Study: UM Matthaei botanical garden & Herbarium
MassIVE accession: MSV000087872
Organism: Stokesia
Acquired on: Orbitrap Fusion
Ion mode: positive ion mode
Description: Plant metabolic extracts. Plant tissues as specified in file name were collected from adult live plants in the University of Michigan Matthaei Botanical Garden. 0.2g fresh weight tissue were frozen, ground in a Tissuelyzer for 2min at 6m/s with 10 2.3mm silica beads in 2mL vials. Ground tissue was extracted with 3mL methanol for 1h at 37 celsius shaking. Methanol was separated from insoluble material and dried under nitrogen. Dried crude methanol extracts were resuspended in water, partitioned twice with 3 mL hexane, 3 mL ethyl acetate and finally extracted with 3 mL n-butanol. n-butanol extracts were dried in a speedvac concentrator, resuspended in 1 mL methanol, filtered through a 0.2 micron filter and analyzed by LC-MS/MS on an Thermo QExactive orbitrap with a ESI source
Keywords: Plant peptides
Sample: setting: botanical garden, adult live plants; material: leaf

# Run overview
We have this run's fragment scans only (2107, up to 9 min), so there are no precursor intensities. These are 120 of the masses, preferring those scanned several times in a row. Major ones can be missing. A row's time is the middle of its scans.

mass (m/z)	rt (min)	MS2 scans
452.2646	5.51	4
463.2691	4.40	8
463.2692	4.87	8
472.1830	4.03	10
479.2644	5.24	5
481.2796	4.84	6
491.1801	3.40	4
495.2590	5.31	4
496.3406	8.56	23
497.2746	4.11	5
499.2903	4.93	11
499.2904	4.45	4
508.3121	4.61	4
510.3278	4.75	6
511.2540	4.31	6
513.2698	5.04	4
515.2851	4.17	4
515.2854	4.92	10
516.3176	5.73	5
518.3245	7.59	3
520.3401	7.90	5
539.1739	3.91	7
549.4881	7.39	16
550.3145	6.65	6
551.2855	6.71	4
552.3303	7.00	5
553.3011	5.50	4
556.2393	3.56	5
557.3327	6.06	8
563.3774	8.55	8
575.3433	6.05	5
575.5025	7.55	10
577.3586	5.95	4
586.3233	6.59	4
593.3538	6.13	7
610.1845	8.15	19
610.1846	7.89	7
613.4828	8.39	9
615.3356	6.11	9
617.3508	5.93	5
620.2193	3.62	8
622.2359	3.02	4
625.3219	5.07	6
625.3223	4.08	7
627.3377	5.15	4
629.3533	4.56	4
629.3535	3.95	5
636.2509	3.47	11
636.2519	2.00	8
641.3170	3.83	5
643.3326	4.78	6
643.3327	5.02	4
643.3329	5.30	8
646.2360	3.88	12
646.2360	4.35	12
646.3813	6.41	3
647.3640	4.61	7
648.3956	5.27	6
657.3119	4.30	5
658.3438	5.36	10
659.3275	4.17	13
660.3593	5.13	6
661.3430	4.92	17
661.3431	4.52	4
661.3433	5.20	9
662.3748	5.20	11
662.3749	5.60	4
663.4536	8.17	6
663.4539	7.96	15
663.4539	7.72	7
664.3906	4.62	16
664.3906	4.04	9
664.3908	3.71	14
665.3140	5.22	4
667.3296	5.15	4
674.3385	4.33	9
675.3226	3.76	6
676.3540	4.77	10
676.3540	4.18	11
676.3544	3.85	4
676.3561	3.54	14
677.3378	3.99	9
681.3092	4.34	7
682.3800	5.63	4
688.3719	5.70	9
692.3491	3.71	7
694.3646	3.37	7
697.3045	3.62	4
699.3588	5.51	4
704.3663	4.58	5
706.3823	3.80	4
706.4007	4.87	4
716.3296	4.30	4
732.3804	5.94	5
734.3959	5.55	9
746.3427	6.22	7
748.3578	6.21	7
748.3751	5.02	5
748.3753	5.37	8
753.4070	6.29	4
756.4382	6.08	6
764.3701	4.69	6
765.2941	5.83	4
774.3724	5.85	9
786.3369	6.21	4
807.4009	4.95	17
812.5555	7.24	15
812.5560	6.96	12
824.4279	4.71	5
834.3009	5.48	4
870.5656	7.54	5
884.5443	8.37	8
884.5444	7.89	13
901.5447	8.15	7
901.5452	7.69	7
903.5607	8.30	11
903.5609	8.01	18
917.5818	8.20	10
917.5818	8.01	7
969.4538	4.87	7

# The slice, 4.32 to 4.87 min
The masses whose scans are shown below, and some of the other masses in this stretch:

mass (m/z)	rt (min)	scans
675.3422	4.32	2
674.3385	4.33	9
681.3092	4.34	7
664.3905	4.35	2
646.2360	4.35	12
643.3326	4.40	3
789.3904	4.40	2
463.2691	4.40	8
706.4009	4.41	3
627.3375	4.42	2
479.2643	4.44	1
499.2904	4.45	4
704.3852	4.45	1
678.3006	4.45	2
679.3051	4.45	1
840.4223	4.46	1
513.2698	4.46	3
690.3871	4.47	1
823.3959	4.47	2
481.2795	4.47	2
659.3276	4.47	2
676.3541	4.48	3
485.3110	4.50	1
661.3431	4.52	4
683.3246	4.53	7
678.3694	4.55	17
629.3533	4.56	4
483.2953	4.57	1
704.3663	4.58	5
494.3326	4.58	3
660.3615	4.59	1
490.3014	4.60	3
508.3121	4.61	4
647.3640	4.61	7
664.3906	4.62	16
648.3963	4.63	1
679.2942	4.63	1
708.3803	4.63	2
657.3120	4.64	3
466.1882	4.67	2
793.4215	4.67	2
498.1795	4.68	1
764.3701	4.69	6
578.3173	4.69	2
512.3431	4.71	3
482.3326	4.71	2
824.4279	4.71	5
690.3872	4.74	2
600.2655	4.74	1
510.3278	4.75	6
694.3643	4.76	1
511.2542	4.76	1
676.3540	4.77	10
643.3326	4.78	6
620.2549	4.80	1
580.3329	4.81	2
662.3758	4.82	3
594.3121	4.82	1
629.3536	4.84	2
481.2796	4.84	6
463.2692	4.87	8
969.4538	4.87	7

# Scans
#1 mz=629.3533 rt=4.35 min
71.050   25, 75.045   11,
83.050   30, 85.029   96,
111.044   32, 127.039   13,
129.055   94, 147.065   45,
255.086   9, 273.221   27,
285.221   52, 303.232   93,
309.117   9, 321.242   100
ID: C32H53O12+; most likely C32H52O12 as [M+H]+. No structure assigned. Confidence 0.99. Class: Prenol lipids.
Peaks: 71.050 C4H7O+; 75.045 C3H7O2+; 83.050 C5H7O+; 85.029 C4H5O2+; 111.044 C6H7O2+; 127.039 C6H7O3+; 129.055 C6H9O3+; 147.065 C6H11O4+; 255.086 C12H15O6+; 273.221 C19H29O+; 285.221 C20H29O+; 303.232 C20H31O2+; 309.117 C12H21O9+; 321.242 C20H33O3+

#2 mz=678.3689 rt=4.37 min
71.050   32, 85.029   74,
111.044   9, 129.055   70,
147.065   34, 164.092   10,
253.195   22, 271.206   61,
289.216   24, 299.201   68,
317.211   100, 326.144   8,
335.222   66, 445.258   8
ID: C32H56NO14+; most likely C32H52O14 as [M+NH4]+. No structure assigned. Confidence 0.92. Class: Prenol lipids.
Peaks: 71.050 C4H7O+; 85.029 C4H5O2+; 111.044 C6H7O2+; 129.055 C6H9O3+; 147.065 C6H11O4+; 164.092 C6H14NO4+; 253.195 C19H25+; 271.206 C19H27O+; 289.216 C19H29O2+; 299.201 C20H27O2+; 317.211 C20H29O3+; 326.144 C12H24NO9+; 335.222 C20H31O4+

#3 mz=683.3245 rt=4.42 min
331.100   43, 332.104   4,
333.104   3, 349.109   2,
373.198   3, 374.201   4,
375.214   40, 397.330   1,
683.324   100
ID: C32H52NaO14+; most likely C32H52O14 as [M+Na]+. No structure assigned. Confidence 0.98. Class: Prenol lipids.
Peaks: 331.100 C12H20NaO9+; 349.109 C21H17O5+; 373.198 C20H30NaO5+; 375.214 C20H32NaO5+; 683.324 precursor

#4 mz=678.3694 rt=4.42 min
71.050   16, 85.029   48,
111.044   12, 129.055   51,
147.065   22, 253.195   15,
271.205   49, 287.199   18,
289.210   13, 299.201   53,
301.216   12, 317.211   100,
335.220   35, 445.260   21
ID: C32H56NO14+; most likely C32H52O14 as [M+NH4]+. No structure assigned. Confidence 0.92. Class: Prenol lipids.
Peaks: 71.050 C4H7O+; 85.029 C4H5O2+; 111.044 C6H7O2+; 129.055 C6H9O3+; 147.065 C6H11O4+; 253.195 C19H25+; 271.205 C19H27O+; 299.201 C20H27O2+; 301.216 C20H29O2+; 317.211 C20H29O3+

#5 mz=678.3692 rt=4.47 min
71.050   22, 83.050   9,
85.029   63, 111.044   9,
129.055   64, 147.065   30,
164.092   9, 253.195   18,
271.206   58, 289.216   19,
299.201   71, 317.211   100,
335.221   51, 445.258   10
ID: C32H56NO14+; most likely C32H52O14 as [M+NH4]+. No structure assigned. Confidence 0.92. Class: Prenol lipids.
Peaks: 71.050 C4H7O+; 83.050 C5H7O+; 85.029 C4H5O2+; 111.044 C6H7O2+; 129.055 C6H9O3+; 147.065 C6H11O4+; 164.092 C6H14NO4+; 253.195 C19H25+; 271.206 C19H27O+; 289.216 C19H29O2+; 299.201 C20H27O2+; 317.211 C20H29O3+; 335.221 C20H31O4+

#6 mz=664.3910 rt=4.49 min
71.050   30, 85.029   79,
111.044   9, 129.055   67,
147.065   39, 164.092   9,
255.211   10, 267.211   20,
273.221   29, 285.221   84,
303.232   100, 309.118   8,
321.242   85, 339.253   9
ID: C32H58NO13+; most likely C32H54O13 as [M+NH4]+. No structure assigned. Confidence 0.99. Class: Prenol lipids.
Peaks: 71.050 C4H7O+; 85.029 C4H5O2+; 111.044 C6H7O2+; 129.055 C6H9O3+; 147.065 C6H11O4+; 164.092 C6H14NO4+; 255.211 C19H27+; 267.211 C20H27+; 273.221 C19H29O+; 285.221 C20H29O+; 303.232 C20H31O2+; 309.118 C12H21O9+; 321.242 C20H33O3+; 339.253 C20H35O4+

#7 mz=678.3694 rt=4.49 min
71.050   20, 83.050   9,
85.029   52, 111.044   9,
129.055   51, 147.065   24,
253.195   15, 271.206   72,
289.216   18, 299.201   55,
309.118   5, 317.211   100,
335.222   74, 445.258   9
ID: C32H56NO14+; most likely C32H52O14 as [M+NH4]+. No structure assigned. Confidence 0.92. Class: Prenol lipids.
Peaks: 71.050 C4H7O+; 83.050 C5H7O+; 85.029 C4H5O2+; 111.044 C6H7O2+; 129.055 C6H9O3+; 147.065 C6H11O4+; 253.195 C19H25+; 271.206 C19H27O+; 289.216 C19H29O2+; 299.201 C20H27O2+; 309.118 C12H21O9+; 317.211 C20H29O3+; 335.222 C20H31O4+

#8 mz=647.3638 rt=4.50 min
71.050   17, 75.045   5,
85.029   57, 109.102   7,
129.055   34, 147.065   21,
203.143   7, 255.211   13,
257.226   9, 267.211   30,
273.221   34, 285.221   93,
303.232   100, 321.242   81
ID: Comes out with scan 6, and together they fit one molecule, C32H54O13, as [M+NH4]+ there and [M+H]+ here. That would make the ion C32H55O13+.
Peaks: 71.050 C4H7O+; 75.045 C3H7O2+; 85.029 C4H5O2+; 109.102 C8H13+; 129.055 C6H9O3+; 147.065 C6H11O4+; 203.143 C14H19O+; 255.211 C19H27+; 257.226 C19H29+; 267.211 C20H27+; 273.221 C19H29O+; 285.221 C20H29O+; 303.232 C20H31O2+; 321.242 C20H33O3+

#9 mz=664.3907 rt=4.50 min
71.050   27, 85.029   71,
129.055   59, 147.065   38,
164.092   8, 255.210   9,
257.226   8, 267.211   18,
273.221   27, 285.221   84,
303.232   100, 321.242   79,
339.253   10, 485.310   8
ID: C32H58NO13+; most likely C32H54O13 as [M+NH4]+. No structure assigned. Confidence 0.99. Class: Prenol lipids.
Peaks: 71.050 C4H7O+; 85.029 C4H5O2+; 129.055 C6H9O3+; 147.065 C6H11O4+; 164.092 C6H14NO4+; 255.210 C19H27+; 257.226 C19H29+; 267.211 C20H27+; 273.221 C19H29O+; 285.221 C20H29O+; 303.232 C20H31O2+; 321.242 C20H33O3+; 339.253 C20H35O4+; 485.310 C26H45O8+ (loss of C6H13NO5)

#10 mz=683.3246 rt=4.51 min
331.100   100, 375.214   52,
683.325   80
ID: C32H52NaO14+; most likely C32H52O14 as [M+Na]+. No structure assigned. Confidence 1.00. Class: Prenol lipids.
Peaks: 331.100 C12H20NaO9+; 375.214 C20H32NaO5+; 683.325 precursor

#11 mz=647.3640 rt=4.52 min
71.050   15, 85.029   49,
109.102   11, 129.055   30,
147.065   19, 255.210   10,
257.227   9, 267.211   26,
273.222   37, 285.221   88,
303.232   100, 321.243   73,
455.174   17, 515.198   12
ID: Comes out with scan 6, and together they fit one molecule, C32H54O13, as [M+NH4]+ there and [M+H]+ here. That would make the ion C32H55O13+.
Peaks: 71.050 C4H7O+; 85.029 C4H5O2+; 109.102 C8H13+; 129.055 C6H9O3+; 147.065 C6H11O4+; 255.210 C19H27+; 257.227 C19H29+; 267.211 C20H27+; 273.222 C19H29O+; 285.221 C20H29O+; 303.232 C20H31O2+; 321.243 C20H33O3+

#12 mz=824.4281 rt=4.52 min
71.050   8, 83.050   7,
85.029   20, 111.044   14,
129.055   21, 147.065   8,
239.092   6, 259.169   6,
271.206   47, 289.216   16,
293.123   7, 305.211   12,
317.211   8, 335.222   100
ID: C38H66NO18+; most likely C38H62O18 as [M+NH4]+. No structure assigned. Confidence 0.92.
Peaks: 71.050 C4H7O+; 83.050 C5H7O+; 85.029 C4H5O2+; 111.044 C6H7O2+; 129.055 C6H9O3+; 147.065 C6H11O4+; 239.092 C12H15O5+; 259.169 C17H23O2+; 271.206 C19H27O+; 289.216 C19H29O2+; 293.123 C12H21O8+; 305.211 C19H29O3+; 317.211 C20H29O3+; 335.222 C20H31O4+

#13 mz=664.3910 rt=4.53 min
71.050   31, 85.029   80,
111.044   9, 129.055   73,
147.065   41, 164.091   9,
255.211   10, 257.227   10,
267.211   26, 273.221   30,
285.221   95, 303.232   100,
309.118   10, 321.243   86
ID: C32H58NO13+; most likely C32H54O13 as [M+NH4]+. No structure assigned. Confidence 0.99. Class: Prenol lipids.
Peaks: 71.050 C4H7O+; 85.029 C4H5O2+; 111.044 C6H7O2+; 129.055 C6H9O3+; 147.065 C6H11O4+; 255.211 C19H27+; 257.227 C19H29+; 267.211 C20H27+; 273.221 C19H29O+; 285.221 C20H29O+; 303.232 C20H31O2+; 309.118 C12H21O9+; 321.243 C20H33O3+

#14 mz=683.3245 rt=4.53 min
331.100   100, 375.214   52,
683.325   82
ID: C32H52NaO14+; most likely C32H52O14 as [M+Na]+. No structure assigned. Confidence 1.00. Class: Prenol lipids.
Peaks: 331.100 C12H20NaO9+; 375.214 C20H32NaO5+; 683.325 precursor

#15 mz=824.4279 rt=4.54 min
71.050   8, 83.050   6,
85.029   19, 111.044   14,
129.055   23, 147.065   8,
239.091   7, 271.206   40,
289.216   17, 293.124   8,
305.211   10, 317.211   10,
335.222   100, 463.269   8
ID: C38H66NO18+; most likely C38H62O18 as [M+NH4]+. No structure assigned. Confidence 0.92.
Peaks: 71.050 C4H7O+; 83.050 C5H7O+; 85.029 C4H5O2+; 111.044 C6H7O2+; 129.055 C6H9O3+; 147.065 C6H11O4+; 239.091 C12H15O5+; 271.206 C19H27O+; 289.216 C19H29O2+; 293.124 C12H21O8+; 305.211 C19H29O3+; 317.211 C20H29O3+; 335.222 C20H31O4+; 463.269 C26H39O7+

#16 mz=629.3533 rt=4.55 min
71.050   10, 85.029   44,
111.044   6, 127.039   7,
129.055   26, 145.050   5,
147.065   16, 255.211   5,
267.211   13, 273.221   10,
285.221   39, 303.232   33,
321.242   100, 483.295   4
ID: Appears at about the same time as scan 6, and together they fit one molecule, C32H54O13, as [M+NH4]+ there and [M+H-H2O]+ here. So this ion is probably C32H53O12+.
Peaks: 71.050 C4H7O+; 85.029 C4H5O2+; 111.044 C6H7O2+; 127.039 C6H7O3+; 129.055 C6H9O3+; 145.050 C6H9O4+; 147.065 C6H11O4+; 255.211 C19H27+; 267.211 C20H27+; 273.221 C19H29O+; 285.221 C20H29O+; 303.232 C20H31O2+; 321.242 C20H33O3+; 483.295 C26H43O8+ (loss of C6H10O4)

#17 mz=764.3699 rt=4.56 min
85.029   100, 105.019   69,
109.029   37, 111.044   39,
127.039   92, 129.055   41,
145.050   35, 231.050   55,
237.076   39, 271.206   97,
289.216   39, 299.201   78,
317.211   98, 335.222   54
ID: C35H58NO17+; most likely C35H54O17 as [M+NH4]+. No structure assigned. Confidence 0.99. Class: Prenol lipids.
Peaks: 85.029 C4H5O2+; 105.019 C3H5O4+; 109.029 C6H5O2+; 111.044 C6H7O2+; 127.039 C6H7O3+; 129.055 C6H9O3+; 145.050 C6H9O4+; 231.050 C9H11O7+; 237.076 C12H13O5+; 271.206 C19H27O+; 289.216 C19H29O2+; 299.201 C20H27O2+; 317.211 C20H29O3+; 335.222 C20H31O4+

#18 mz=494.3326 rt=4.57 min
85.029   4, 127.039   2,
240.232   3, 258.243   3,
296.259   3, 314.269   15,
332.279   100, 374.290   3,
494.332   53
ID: Composition C24H48NO9+; not identified further. Confidence 1.00. Class: Fatty Acyls.
Peaks: 85.029 C4H5O2+; 314.269 C18H36NO3+ (loss of C6H12O6); 332.279 C18H38NO4+ (loss of C6H10O5); 494.332 precursor

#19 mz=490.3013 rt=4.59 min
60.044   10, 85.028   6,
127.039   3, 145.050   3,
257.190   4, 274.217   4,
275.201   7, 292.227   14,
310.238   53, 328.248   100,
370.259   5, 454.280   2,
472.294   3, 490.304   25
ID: C24H44NO9+; most likely C24H43NO9 as [M+H]+. No structure assigned. Confidence 0.82.
Peaks: 60.044 C2H6NO+; 85.028 C4H5O2+; 257.190 C18H25O+; 292.227 C18H30NO2+ (loss of C6H14O7); 310.238 C18H32NO3+ (loss of C6H12O6); 328.248 C18H34NO4+ (loss of C6H10O5); 370.259 C20H36NO5+ (loss of C4H8O4); 490.304 precursor

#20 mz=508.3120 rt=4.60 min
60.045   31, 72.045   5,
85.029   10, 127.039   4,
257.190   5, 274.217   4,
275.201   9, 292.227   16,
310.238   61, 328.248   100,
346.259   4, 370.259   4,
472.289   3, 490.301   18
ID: Composition C24H46NO10+; not identified further. Confidence 1.00. Class: Fatty Acyls.
Peaks: 60.045 C2H6NO+; 72.045 C3H6NO+; 85.029 C4H5O2+; 257.190 C18H25O+; 274.217 C18H28NO+; 275.201 C18H27O2+; 310.238 C18H32NO3+ (loss of C6H14O7); 328.248 C18H34NO4+ (loss of C6H12O6); 490.301 C24H44NO9+ (loss of H2O)

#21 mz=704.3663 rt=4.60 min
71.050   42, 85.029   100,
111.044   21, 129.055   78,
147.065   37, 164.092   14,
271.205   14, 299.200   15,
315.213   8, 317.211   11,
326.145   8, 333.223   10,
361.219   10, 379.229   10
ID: Low-mass fragments fit 129.055 C6H9O3+, 111.044 C6H7O2+, 85.029 C4H5O2+, 71.050 C4H7O+. Tentative formulas, best first: C34H58NO12S+, score 0.47. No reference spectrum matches.

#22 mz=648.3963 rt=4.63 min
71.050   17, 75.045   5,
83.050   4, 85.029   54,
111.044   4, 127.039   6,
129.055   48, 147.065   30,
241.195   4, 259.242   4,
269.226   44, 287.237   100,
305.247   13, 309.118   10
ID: C32H58NO12+; most likely C32H54O12 as [M+NH4]+. No structure assigned. Confidence 0.98. Class: Prenol lipids.
Peaks: 71.050 C4H7O+; 75.045 C3H7O2+; 85.029 C4H5O2+; 127.039 C6H7O3+; 129.055 C6H9O3+; 147.065 C6H11O4+; 259.242 C19H31+; 269.226 C20H29+; 287.237 C20H31O+; 305.247 C20H33O2+; 309.118 C12H21O9+

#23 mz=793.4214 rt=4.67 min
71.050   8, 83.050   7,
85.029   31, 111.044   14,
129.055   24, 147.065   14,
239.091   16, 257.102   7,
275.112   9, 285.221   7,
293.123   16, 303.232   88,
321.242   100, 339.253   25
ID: Composition C38H65O17+; not identified further. Confidence 0.96.
Peaks: 71.050 C4H7O+; 83.050 C5H7O+; 85.029 C4H5O2+; 111.044 C6H7O2+; 129.055 C6H9O3+; 147.065 C6H11O4+; 239.091 C12H15O5+; 257.102 C12H17O6+; 275.112 C12H19O7+; 285.221 C20H29O+; 293.123 C12H21O8+; 303.232 C20H31O2+; 321.242 C20H33O3+; 339.253 C20H35O4+

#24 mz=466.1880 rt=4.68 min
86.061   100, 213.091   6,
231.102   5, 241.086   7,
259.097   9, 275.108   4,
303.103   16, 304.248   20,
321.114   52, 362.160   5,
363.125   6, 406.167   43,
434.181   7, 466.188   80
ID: Precursor loses C2H4O2 to 406.167. Low-mass fragments fit 86.061 C4H8NO+. No confident formula. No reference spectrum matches.

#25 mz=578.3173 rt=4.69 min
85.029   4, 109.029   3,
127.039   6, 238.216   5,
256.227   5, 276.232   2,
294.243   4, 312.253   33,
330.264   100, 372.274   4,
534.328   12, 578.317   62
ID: Best ion formula, uncertain: C27H48NO12+. Confidence 0.51.
Peaks: 85.029 C4H5O2+; 127.039 C6H7O3+; 238.216 C15H28NO+; 256.227 C15H30NO2+; 294.243 C18H32NO2+; 312.253 C18H34NO3+; 330.264 C18H36NO4+; 534.328 C26H48NO10+ (loss of CO2); 578.317 precursor

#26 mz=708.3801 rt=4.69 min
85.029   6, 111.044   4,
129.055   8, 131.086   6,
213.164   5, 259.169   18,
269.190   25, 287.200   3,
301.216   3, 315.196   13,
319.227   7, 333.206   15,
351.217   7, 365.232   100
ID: Tentative formulas, best first: C33H58NO15+, score 0.75. If right, neutral C33H54O15, [M+NH4]+. If C33H58NO15+: peaks explained: 365.232 C21H33O5+, 351.217 C20H31O5+, 333.206 C20H29O4+, 319.227 C20H31O3+, 315.196 C20H27O3+, 269.190 C19H25O+, 259.169 C17H23O2+, 213.164 C16H21+, 131.086 C10H11+, 129.055 C6H9O3+, 111.044 C6H7O2+, 85.029 C4H5O2+. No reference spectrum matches.

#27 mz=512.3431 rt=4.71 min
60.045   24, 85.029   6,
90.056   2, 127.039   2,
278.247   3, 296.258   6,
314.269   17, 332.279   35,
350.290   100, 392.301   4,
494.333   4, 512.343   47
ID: C24H50NO10+; most likely C24H49NO10 as [M+H]+. No structure assigned. Confidence 0.94.
Peaks: 60.045 C2H6NO+; 85.029 C4H5O2+; 314.269 C18H36NO3+ (loss of C6H14O7); 332.279 C18H38NO4+ (loss of C6H12O6); 350.290 C18H40NO5+ (loss of C6H10O5); 494.333 C24H48NO9+ (loss of H2O); 512.343 precursor

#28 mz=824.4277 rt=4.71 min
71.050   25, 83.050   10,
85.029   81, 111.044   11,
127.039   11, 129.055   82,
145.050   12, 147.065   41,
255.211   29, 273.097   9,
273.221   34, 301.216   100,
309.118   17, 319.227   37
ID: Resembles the [M+NH4]+ spectrum of Dulcoside a (C=C1CC23CCC4C(C)(C(=O)OC5OC(CO)C(O)C(O)C5O)CCCC4(C)C2CCC1(OC1OC(CO)C(O)C(O)C1OC1OC(C)C(O)C(O)C1O)C3, m/z 806.4169); the precursor differs by +H2O. Ion formula C38H66NO18+. Treat the relationship as a lead only.
Peaks: 71.050 C4H7O+; 83.050 C5H7O+; 85.029 C4H5O2+; 111.044 C6H7O2+; 127.039 C6H7O3+; 129.055 C6H9O3+; 145.050 C6H9O4+; 147.065 C6H11O4+; 273.097 C12H17O7+; 273.221 C19H29O+; 301.216 C20H29O2+; 309.118 C12H21O9+; 319.227 C20H31O3+

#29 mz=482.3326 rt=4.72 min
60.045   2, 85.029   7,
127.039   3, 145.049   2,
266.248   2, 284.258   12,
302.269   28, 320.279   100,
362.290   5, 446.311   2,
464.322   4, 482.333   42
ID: Composition C23H48NO9+; not identified further. Confidence 0.97.
Peaks: 85.029 C4H5O2+; 284.258 C17H34NO2+ (loss of C6H14O7); 302.269 C17H36NO3+ (loss of C6H12O6); 320.279 C17H38NO4+ (loss of C6H10O5); 362.290 C19H40NO5+ (loss of C4H8O4); 482.333 precursor

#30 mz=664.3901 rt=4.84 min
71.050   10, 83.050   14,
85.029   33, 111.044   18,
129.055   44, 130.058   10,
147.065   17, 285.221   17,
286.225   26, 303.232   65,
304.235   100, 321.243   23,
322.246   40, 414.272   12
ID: C32H58NO13+; most likely C32H54O13 as [M+NH4]+. No structure assigned. Confidence 0.90.
Peaks: 71.050 C4H7O+; 83.050 C5H7O+; 85.029 C4H5O2+; 111.044 C6H7O2+; 129.055 C6H9O3+; 147.065 C6H11O4+; 285.221 C20H29O+; 303.232 C20H31O2+; 321.243 C20H33O3+; 414.272 C18H40NO9+

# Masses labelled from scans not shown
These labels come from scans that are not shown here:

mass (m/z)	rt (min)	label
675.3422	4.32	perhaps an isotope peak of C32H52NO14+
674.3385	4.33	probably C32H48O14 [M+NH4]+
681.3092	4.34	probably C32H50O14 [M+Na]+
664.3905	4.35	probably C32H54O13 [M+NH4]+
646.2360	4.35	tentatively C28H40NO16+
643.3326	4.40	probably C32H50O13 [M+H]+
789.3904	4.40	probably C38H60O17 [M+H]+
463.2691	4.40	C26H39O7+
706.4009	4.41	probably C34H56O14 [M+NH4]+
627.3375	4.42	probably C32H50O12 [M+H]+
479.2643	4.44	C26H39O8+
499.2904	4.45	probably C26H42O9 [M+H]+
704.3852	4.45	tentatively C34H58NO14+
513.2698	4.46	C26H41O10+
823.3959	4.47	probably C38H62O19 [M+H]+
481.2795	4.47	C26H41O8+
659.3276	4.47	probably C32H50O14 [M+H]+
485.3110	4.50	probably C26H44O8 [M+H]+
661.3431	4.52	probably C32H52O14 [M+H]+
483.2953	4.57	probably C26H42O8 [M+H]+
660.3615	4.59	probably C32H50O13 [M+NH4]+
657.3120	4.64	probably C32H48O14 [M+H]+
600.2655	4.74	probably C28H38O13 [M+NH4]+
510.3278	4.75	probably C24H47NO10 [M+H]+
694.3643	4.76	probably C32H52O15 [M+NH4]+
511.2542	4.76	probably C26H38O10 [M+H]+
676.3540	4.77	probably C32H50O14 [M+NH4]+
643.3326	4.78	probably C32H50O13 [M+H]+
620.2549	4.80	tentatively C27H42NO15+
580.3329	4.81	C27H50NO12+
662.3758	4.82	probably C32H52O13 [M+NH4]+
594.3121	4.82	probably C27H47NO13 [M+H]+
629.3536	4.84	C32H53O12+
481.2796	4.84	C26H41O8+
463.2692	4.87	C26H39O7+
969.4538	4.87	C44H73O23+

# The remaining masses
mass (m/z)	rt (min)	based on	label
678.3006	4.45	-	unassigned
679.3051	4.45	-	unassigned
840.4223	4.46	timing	probably [M+NH4]+ of the molecule that gives 823.3959 (C38H62O19)
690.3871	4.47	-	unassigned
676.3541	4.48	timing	probably [M+NH4]+ of the molecule that gives 659.3276 (C32H50O14)
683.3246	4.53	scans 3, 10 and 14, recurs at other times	probably C32H52O14 [M+Na]+ (perhaps background, or a peak's tail)
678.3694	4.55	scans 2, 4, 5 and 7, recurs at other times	probably C32H52O14 [M+NH4]+ (perhaps background, or a peak's tail)
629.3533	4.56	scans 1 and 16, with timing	probably [M+H-H2O]+ of the molecule that gives 647.3640 (C32H54O13)
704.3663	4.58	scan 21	unassigned
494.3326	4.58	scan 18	C24H48NO9+
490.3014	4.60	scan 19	probably C24H43NO9 [M+H]+
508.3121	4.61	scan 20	C24H46NO10+
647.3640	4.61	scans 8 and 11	probably C32H54O13 [M+H]+
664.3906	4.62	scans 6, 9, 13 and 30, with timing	probably [M+NH4]+ of the molecule that gives 647.3640 (C32H54O13)
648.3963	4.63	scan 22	probably C32H54O12 [M+NH4]+
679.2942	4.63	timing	probably [M+Na]+ of the molecule that gives 657.3120 (C32H48O14)
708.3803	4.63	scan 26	unassigned
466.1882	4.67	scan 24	unassigned
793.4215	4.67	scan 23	C38H65O17+
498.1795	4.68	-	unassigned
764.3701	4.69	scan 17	probably C35H54O17 [M+NH4]+
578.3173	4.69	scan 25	tentatively C27H48NO12+
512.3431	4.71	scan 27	probably C24H49NO10 [M+H]+
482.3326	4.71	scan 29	C23H48NO9+
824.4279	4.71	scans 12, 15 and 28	probably C38H62O18 [M+NH4]+
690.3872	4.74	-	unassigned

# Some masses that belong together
- At 4.47 min, 2 masses probably come from one molecule, C38H62O19: 823.3959 [M+H]+ and 840.4223 [M+NH4]+.
- At 4.47 min, 2 masses probably come from one molecule, C32H50O14: 659.3276 [M+H]+ and 676.3541 [M+NH4]+.
- At 4.61 min, 3 masses probably come from one molecule, C32H54O13: 647.3640 [M+H]+, 664.3906 [M+NH4]+ and 629.3533 [M+H-H2O]+.
- At 4.64 min, 2 masses probably come from one molecule, C32H48O14: 657.3120 [M+H]+ and 679.2942 [M+Na]+.